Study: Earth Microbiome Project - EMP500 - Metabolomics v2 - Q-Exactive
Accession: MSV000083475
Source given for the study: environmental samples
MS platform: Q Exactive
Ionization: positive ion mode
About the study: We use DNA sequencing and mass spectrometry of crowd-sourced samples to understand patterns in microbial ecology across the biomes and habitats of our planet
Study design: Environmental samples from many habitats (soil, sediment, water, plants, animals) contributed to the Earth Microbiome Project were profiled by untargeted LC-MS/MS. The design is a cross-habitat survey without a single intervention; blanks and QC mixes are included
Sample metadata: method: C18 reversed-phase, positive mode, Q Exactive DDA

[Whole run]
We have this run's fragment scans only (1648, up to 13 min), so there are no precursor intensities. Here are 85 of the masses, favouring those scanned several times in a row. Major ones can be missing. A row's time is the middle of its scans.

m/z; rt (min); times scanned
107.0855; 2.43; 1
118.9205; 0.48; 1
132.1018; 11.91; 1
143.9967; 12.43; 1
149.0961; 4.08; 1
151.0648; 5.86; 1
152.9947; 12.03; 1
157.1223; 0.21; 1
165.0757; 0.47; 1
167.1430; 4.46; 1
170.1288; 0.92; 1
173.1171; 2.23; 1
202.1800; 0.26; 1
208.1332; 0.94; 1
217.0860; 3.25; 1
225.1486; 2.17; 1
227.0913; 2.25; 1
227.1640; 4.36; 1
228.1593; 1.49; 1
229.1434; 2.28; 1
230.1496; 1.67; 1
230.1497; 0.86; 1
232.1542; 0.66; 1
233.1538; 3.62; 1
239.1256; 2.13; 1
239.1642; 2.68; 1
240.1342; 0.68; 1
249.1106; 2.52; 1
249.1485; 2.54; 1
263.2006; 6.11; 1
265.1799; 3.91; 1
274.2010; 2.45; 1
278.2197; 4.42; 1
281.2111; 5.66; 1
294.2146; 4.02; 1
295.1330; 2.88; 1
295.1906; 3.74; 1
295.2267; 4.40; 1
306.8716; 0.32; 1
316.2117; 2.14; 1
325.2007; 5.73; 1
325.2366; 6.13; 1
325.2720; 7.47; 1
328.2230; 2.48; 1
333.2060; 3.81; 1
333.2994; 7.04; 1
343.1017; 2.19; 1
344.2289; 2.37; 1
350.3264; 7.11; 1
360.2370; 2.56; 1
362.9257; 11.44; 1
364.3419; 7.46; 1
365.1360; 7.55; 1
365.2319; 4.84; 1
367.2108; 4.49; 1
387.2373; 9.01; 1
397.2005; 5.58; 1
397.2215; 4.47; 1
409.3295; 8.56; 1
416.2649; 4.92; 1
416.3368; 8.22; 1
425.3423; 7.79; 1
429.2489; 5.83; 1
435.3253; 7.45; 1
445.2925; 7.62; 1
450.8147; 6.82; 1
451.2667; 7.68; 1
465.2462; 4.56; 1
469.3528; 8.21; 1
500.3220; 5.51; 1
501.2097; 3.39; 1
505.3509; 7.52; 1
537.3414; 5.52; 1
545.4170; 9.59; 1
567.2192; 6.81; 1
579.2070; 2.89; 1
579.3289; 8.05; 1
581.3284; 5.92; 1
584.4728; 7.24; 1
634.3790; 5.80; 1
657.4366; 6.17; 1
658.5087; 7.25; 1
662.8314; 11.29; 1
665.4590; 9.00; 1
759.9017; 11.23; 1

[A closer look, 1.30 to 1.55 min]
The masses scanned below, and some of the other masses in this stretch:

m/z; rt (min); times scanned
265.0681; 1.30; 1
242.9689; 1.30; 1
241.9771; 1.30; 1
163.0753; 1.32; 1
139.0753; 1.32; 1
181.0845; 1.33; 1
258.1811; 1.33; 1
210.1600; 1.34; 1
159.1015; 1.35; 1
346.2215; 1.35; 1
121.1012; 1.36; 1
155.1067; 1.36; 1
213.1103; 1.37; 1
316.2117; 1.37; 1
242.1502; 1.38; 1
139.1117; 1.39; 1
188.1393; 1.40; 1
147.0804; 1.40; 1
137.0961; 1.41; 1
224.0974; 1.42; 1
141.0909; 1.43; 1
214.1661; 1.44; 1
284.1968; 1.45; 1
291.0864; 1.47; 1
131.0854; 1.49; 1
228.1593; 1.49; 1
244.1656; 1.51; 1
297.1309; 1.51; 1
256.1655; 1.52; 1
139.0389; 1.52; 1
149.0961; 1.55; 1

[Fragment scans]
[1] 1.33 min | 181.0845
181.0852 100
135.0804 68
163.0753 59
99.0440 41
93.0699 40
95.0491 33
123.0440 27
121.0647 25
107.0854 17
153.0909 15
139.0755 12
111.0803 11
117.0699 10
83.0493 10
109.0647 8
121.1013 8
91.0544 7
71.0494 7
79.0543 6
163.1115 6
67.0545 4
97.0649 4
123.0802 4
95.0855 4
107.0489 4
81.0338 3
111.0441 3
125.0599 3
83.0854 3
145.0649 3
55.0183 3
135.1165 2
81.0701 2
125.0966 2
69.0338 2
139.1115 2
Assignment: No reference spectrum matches. No formula scored well. Fragments with one fitting formula: 153.0909 C9H13O2+, 139.0755 C8H11O2+, 135.0804 C9H11O+, 123.0802 C8H11O+, 123.0440 C7H7O2+, 121.0647 C8H9O+, 117.0699 C9H9+, 111.0803 C7H11O+, 109.0647 C7H9O+, 107.0854 C8H11+, 107.0489 C7H7O+, 99.0440 C5H7O2+, 97.0649 C6H9O+, 95.0855 C7H11+, 95.0491 C6H7O+, 93.0699 C7H9+, 91.0544 C7H7+, 83.0493 C5H7O+, 79.0543 C6H7+, 71.0494 C4H7O+, 67.0545 C5H7+.

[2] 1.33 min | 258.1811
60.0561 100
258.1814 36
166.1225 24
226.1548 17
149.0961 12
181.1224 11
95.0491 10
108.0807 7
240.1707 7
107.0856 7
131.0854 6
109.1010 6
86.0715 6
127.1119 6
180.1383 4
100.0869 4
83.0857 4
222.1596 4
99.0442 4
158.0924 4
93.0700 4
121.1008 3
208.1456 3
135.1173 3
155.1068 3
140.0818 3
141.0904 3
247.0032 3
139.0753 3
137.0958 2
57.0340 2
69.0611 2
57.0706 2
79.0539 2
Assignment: Ion formula probably C12H24N3O3+. Confidence 0.66.
Peak formulas, by exact mass:
m/z 258.1814 precursor
m/z 240.1707 C12H22N3O2+ loss of H2O
m/z 226.1548 C11H20N3O2+ loss of CH4O
m/z 181.1224 C11H17O2+ loss of CH7N3O
m/z 180.1383 C11H18NO+ loss of CH6N2O2
m/z 166.1225 C10H16NO+ loss of C2H8N2O2
m/z 149.0961 C10H13O+
m/z 131.0854 C10H11+
m/z 127.1119 C8H15O+ loss of C4H9N3O2
m/z 109.1010 C8H13+ loss of C4H11N3O3
m/z 108.0807 C7H10N+ loss of C5H14N2O3
m/z 107.0856 C8H11+ loss of C4H13N3O3
m/z 100.0869 C4H10N3+ loss of C8H14O3
m/z 95.0491 C6H7O+ loss of C6H17N3O2
m/z 86.0715 C3H8N3+ loss of C9H16O3
m/z 83.0857 C6H11+ loss of C6H13N3O3

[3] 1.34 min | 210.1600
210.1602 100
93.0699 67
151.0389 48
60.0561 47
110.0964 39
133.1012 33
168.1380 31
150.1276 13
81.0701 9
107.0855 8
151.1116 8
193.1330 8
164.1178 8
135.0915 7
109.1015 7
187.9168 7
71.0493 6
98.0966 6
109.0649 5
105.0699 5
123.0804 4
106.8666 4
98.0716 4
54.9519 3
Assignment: The ion is C11H20N3O+. Confidence 0.95.
Peak formulas, by exact mass:
m/z 210.1602 precursor
m/z 193.1330 C11H17N2O+ loss of NH3
m/z 168.1380 C10H18NO+ loss of CH2N2
m/z 164.1178 C9H14N3+ loss of C2H6O
m/z 151.1116 C10H15O+ loss of CH5N3
m/z 150.1276 C10H16N+ loss of CH4N2O
m/z 135.0915 C8H11N2+ loss of C3H9NO
m/z 133.1012 C10H13+ loss of CH7N3O
m/z 123.0804 C8H11O+ loss of C3H9N3
m/z 110.0964 C7H12N+ loss of C4H8N2O
m/z 109.1015 C8H13+ loss of C3H7N3O
m/z 109.0649 C7H9O+ loss of C4H11N3
m/z 107.0855 C8H11+ loss of C3H9N3O
m/z 105.0699 C8H9+ loss of C3H11N3O
m/z 98.0966 C6H12N+ loss of C5H8N2O
m/z 98.0716 C4H8N3+ loss of C7H12O
m/z 93.0699 C7H9+ loss of C4H11N3O
m/z 81.0701 C6H9+ loss of C5H11N3O
m/z 71.0493 C4H7O+ loss of C7H13N3

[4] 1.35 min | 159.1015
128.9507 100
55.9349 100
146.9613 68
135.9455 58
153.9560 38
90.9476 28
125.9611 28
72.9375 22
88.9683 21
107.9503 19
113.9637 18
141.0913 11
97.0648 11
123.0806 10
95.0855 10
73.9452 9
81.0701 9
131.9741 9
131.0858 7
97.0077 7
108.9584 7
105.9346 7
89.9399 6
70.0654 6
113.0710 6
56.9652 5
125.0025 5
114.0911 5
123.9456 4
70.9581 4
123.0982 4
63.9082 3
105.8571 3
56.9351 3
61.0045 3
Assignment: Likely inorganic or metal-containing ion. Confidence 0.80.

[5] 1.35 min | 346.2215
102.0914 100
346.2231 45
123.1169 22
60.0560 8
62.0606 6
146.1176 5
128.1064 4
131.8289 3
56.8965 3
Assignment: Likely formula C17H31NO6 ([M+H]+, ion C17H32NO6+). Confidence 0.97.
Peak formulas, by exact mass:
m/z 346.2231 precursor
m/z 146.1176 C7H16NO2+
m/z 128.1064 C7H14NO+
m/z 123.1169 C9H15+
m/z 102.0914 C5H12NO+
m/z 62.0606 C2H8NO+
Ranked candidates for C17H31NO6 [M+H]+:
CC1(C)CC(OC(=O)CCC(=O)OCCO)CC(C)(C)N1CCO (in silico) (0.16)
CC1(C)CC(OCCOC(=O)CCC(=O)O)CC(C)(C)N1CCO (in silico) (0.05)
not listed (0.79)

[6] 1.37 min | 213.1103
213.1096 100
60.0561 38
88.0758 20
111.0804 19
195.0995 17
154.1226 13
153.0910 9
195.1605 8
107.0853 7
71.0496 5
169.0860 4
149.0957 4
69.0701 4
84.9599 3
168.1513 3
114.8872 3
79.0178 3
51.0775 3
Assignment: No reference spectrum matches. No formula scored well. Neutral losses: H2O to 195.0995. Fragments with one fitting formula: 169.0860 C9H13O3+, 153.0910 C9H13O2+, 149.0957 C10H13O+, 111.0804 C7H11O+, 107.0853 C8H11+, 88.0758 C4H10NO+, 79.0178 C5H3O+, 71.0496 C4H7O+, 69.0701 C5H9+.

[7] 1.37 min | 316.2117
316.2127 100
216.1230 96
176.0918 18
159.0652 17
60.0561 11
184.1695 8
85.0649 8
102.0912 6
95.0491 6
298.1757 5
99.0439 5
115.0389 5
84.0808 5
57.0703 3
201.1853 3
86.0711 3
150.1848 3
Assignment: [M+H]+ of C16H29NO5; best candidate, uncertain: COC(=O)CCC(=O)OCCN1C(C)(C)CC(O)CC1(C)C. Confidence 0.64.
Peak formulas, by exact mass:
m/z 316.2127 precursor
m/z 216.1230 C10H18NO4+ loss of C6H12O
m/z 184.1695 C11H22NO+ loss of C5H8O4
m/z 176.0918 C7H14NO4+ loss of C9H16O
m/z 159.0652 C7H11O4+ loss of C9H19NO
m/z 115.0389 C5H7O3+
m/z 102.0912 C5H12NO+
m/z 99.0439 C5H7O2+
m/z 95.0491 C6H7O+
m/z 85.0649 C5H9O+
m/z 84.0808 C5H10N+
Ranked candidates for C16H29NO5 [M+H]+:
COC(=O)CCC(=O)OCCN1C(C)(C)CC(O)CC1(C)C (0.64)
C=C(CC(=O)OC)OOCCN1C(C)(C)CC(O)CC1(C)C (0.06)
COC(=O)CCC(=O)OCCN1C(C)(C)CCC(O)C1(C)C (0.03)
not listed (0.27)

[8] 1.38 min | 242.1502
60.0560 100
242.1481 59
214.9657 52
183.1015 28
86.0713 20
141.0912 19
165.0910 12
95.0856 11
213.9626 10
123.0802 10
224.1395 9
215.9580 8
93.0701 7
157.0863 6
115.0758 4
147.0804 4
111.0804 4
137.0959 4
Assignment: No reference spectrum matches. No formula scored well. Fragments with one fitting formula: 165.0910 C10H13O2+, 157.0863 C8H13O3+, 141.0912 C8H13O2+, 123.0802 C8H11O+, 95.0856 C7H11+, 93.0701 C7H9+, 86.0713 C3H8N3+.

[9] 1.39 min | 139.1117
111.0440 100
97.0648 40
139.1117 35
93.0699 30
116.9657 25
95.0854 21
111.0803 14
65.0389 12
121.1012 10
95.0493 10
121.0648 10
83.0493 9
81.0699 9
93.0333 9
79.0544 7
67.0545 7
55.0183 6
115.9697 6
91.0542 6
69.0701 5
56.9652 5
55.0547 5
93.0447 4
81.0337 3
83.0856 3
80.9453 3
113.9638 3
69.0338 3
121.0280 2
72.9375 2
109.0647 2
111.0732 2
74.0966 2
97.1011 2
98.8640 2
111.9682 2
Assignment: The ion is C9H15O+. Confidence 1.00.
Peak formulas, by exact mass:
m/z 139.1117 precursor
m/z 111.0803 C7H11O+ loss of C2H4
m/z 97.0648 C6H9O+ loss of C3H6
m/z 95.0854 C7H11+ loss of C2H4O
m/z 95.0493 C6H7O+ loss of C3H8
m/z 93.0699 C7H9+ loss of C2H6O
m/z 91.0542 C7H7+
m/z 83.0493 C5H7O+ loss of C4H8
m/z 81.0699 C6H9+ loss of C3H6O
m/z 79.0544 C6H7+ loss of C3H8O
m/z 69.0701 C5H9+ loss of C4H6O
m/z 67.0545 C5H7+ loss of C4H8O
m/z 65.0389 C5H5+ loss of C4H10O
m/z 55.0547 C4H7+ loss of C5H8O
m/z 55.0183 C3H3O+ loss of C6H12

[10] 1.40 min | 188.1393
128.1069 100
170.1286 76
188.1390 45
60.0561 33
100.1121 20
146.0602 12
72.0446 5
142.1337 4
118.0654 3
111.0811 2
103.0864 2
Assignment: Likely formula C8H17N3O2 ([M+H]+, ion C8H18N3O2+). Confidence 0.89.
Peak formulas, by exact mass:
m/z 188.1390 precursor
m/z 170.1286 C8H16N3O+ loss of H2O
m/z 128.1069 C7H14NO+ loss of CH4N2O
m/z 100.1121 C6H14N+ loss of C2H4N2O2
m/z 72.0446 C3H6NO+ loss of C5H12N2O
Ranked candidates for C8H17N3O2 [M+H]+:
2-(diaminomethylideneamino)heptanoic acid, CCCCCC(N=C(N)N)C(=O)O (0.19)
5-(diaminomethylideneamino)-2-ethylpentanoic acid, CCC(CCCN=C(N)N)C(=O)O (0.03)
not listed (0.78)

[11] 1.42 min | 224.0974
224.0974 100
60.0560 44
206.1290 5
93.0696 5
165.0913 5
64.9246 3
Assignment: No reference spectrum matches. No formula scored well.

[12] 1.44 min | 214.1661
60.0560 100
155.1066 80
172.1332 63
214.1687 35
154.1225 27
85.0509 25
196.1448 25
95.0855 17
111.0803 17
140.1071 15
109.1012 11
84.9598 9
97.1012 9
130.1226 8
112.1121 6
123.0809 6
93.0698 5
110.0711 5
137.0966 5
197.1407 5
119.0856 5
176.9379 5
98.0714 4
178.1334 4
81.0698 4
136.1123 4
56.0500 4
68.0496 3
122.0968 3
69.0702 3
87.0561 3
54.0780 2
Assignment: Ion formula probably C9H20N5O+.

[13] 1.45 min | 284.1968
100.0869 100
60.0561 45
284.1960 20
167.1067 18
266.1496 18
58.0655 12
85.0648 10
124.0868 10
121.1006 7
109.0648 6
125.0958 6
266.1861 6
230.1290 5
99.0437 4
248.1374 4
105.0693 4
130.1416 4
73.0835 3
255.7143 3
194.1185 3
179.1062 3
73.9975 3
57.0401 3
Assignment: Ion formula probably C14H26N3O3+. Another ion of the same compound would help confirm this. Confidence 0.78.
Peak formulas, by exact mass:
m/z 284.1960 precursor
m/z 266.1861 C14H24N3O2+ loss of H2O
m/z 167.1067 C10H15O2+ loss of C4H11N3O
m/z 125.0958 C8H13O+ loss of C6H13N3O2
m/z 124.0868 C6H10N3+ loss of C8H16O3
m/z 109.0648 C7H9O+ loss of C7H17N3O2
m/z 100.0869 C4H10N3+ loss of C10H16O3
m/z 99.0437 C5H7O2+ loss of C9H19N3O
m/z 85.0648 C5H9O+ loss of C9H17N3O2
m/z 58.0655 C3H8N+

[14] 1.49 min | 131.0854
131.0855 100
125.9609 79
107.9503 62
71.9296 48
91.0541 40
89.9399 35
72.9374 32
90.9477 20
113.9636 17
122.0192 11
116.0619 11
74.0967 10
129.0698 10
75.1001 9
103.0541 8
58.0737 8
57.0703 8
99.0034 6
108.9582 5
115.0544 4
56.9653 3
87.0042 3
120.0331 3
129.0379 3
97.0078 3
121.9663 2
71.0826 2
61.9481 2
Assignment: The ion is C10H11+. Possibly formed in the source. Much of the strong signal is not assigned to this ion.

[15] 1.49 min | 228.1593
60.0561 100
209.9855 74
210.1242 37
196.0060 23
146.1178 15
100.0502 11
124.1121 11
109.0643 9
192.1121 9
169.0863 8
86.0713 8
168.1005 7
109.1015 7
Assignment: Ion formula probably C12H22NO3+. Confidence 0.70.
Peak formulas, by exact mass:
m/z 210.1242 C12H18O3+•
m/z 169.0863 C9H13O3+ loss of C3H9N
m/z 146.1178 C7H16NO2+ loss of C5H6O
m/z 124.1121 C8H14N+ loss of C4H8O3
m/z 109.1015 C8H13+ loss of C4H9NO3
m/z 109.0643 C7H9O+ loss of C5H13NO2

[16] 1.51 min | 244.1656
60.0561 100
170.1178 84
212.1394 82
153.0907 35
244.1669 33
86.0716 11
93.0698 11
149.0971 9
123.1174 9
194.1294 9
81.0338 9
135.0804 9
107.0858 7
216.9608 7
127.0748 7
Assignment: Ion formula probably C11H22N3O3+. Confidence 0.51.
Peak formulas, by exact mass:
m/z 244.1669 precursor
m/z 212.1394 C10H18N3O2+ loss of CH4O
m/z 194.1294 C10H16N3O+
m/z 170.1178 C9H16NO2+ loss of C2H6N2O
m/z 153.0907 C9H13O2+ loss of C2H9N3O
m/z 135.0804 C9H11O+
m/z 127.0748 C7H11O2+ loss of C4H11N3O
m/z 123.1174 C9H15+ loss of C2H7N3O3
m/z 107.0858 C8H11+ loss of C3H11N3O3
m/z 93.0698 C7H9+ loss of C4H13N3O3
m/z 86.0716 C3H8N3+ loss of C8H14O3
m/z 81.0338 C5H5O+ loss of C6H17N3O2

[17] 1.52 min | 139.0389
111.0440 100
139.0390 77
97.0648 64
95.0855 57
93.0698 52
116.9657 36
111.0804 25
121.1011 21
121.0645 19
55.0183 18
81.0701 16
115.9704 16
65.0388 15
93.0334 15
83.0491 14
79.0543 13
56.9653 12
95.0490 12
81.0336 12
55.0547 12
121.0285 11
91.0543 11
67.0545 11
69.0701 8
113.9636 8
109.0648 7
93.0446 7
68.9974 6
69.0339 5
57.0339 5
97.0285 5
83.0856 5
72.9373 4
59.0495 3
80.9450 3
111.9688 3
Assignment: The ion is C7H7O3+.

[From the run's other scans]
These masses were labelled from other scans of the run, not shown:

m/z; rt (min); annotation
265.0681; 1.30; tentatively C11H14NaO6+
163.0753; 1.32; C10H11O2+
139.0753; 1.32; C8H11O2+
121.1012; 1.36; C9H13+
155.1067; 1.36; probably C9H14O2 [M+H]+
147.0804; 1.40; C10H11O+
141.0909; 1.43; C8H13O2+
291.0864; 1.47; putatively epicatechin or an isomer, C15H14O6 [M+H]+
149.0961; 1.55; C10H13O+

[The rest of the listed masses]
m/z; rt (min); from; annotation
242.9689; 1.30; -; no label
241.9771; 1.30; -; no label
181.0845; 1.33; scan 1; no label
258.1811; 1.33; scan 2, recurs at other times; tentatively C12H24N3O3+ (perhaps background, or a peak's tail)
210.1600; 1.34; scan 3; C11H20N3O+
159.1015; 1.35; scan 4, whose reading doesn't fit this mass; no label
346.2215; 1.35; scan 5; probably C17H31NO6 [M+H]+
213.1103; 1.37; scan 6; no label
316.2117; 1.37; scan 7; tentatively COC(=O)CCC(=O)OCCN1C(C)(C)CC(O)CC1(C)C, C16H29NO5 [M+H]+, usually a lab contaminant
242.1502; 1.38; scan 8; no label
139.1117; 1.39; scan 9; C9H15O+
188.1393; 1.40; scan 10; probably C8H17N3O2 [M+H]+
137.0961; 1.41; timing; probably [M+H-H2O]+ of the molecule that gives 155.1067 (C9H14O2)
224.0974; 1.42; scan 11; no label
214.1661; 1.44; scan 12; tentatively C9H20N5O+
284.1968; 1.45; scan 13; tentatively C14H26N3O3+
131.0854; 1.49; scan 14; probably C10H11+ (the spectrum may be mixed)
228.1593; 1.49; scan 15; tentatively C12H22NO3+
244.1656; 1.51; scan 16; tentatively C11H22N3O3+
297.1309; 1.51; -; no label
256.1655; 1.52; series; probably an ethoxylated polymer, one of a series 44.026 Da apart in neutral mass
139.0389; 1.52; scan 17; probably C7H7O3+

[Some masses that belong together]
- At 1.36 min, 2 masses probably come from one molecule, C9H14O2: 155.1067 [M+H]+ and 137.0961 [M+H-H2O]+.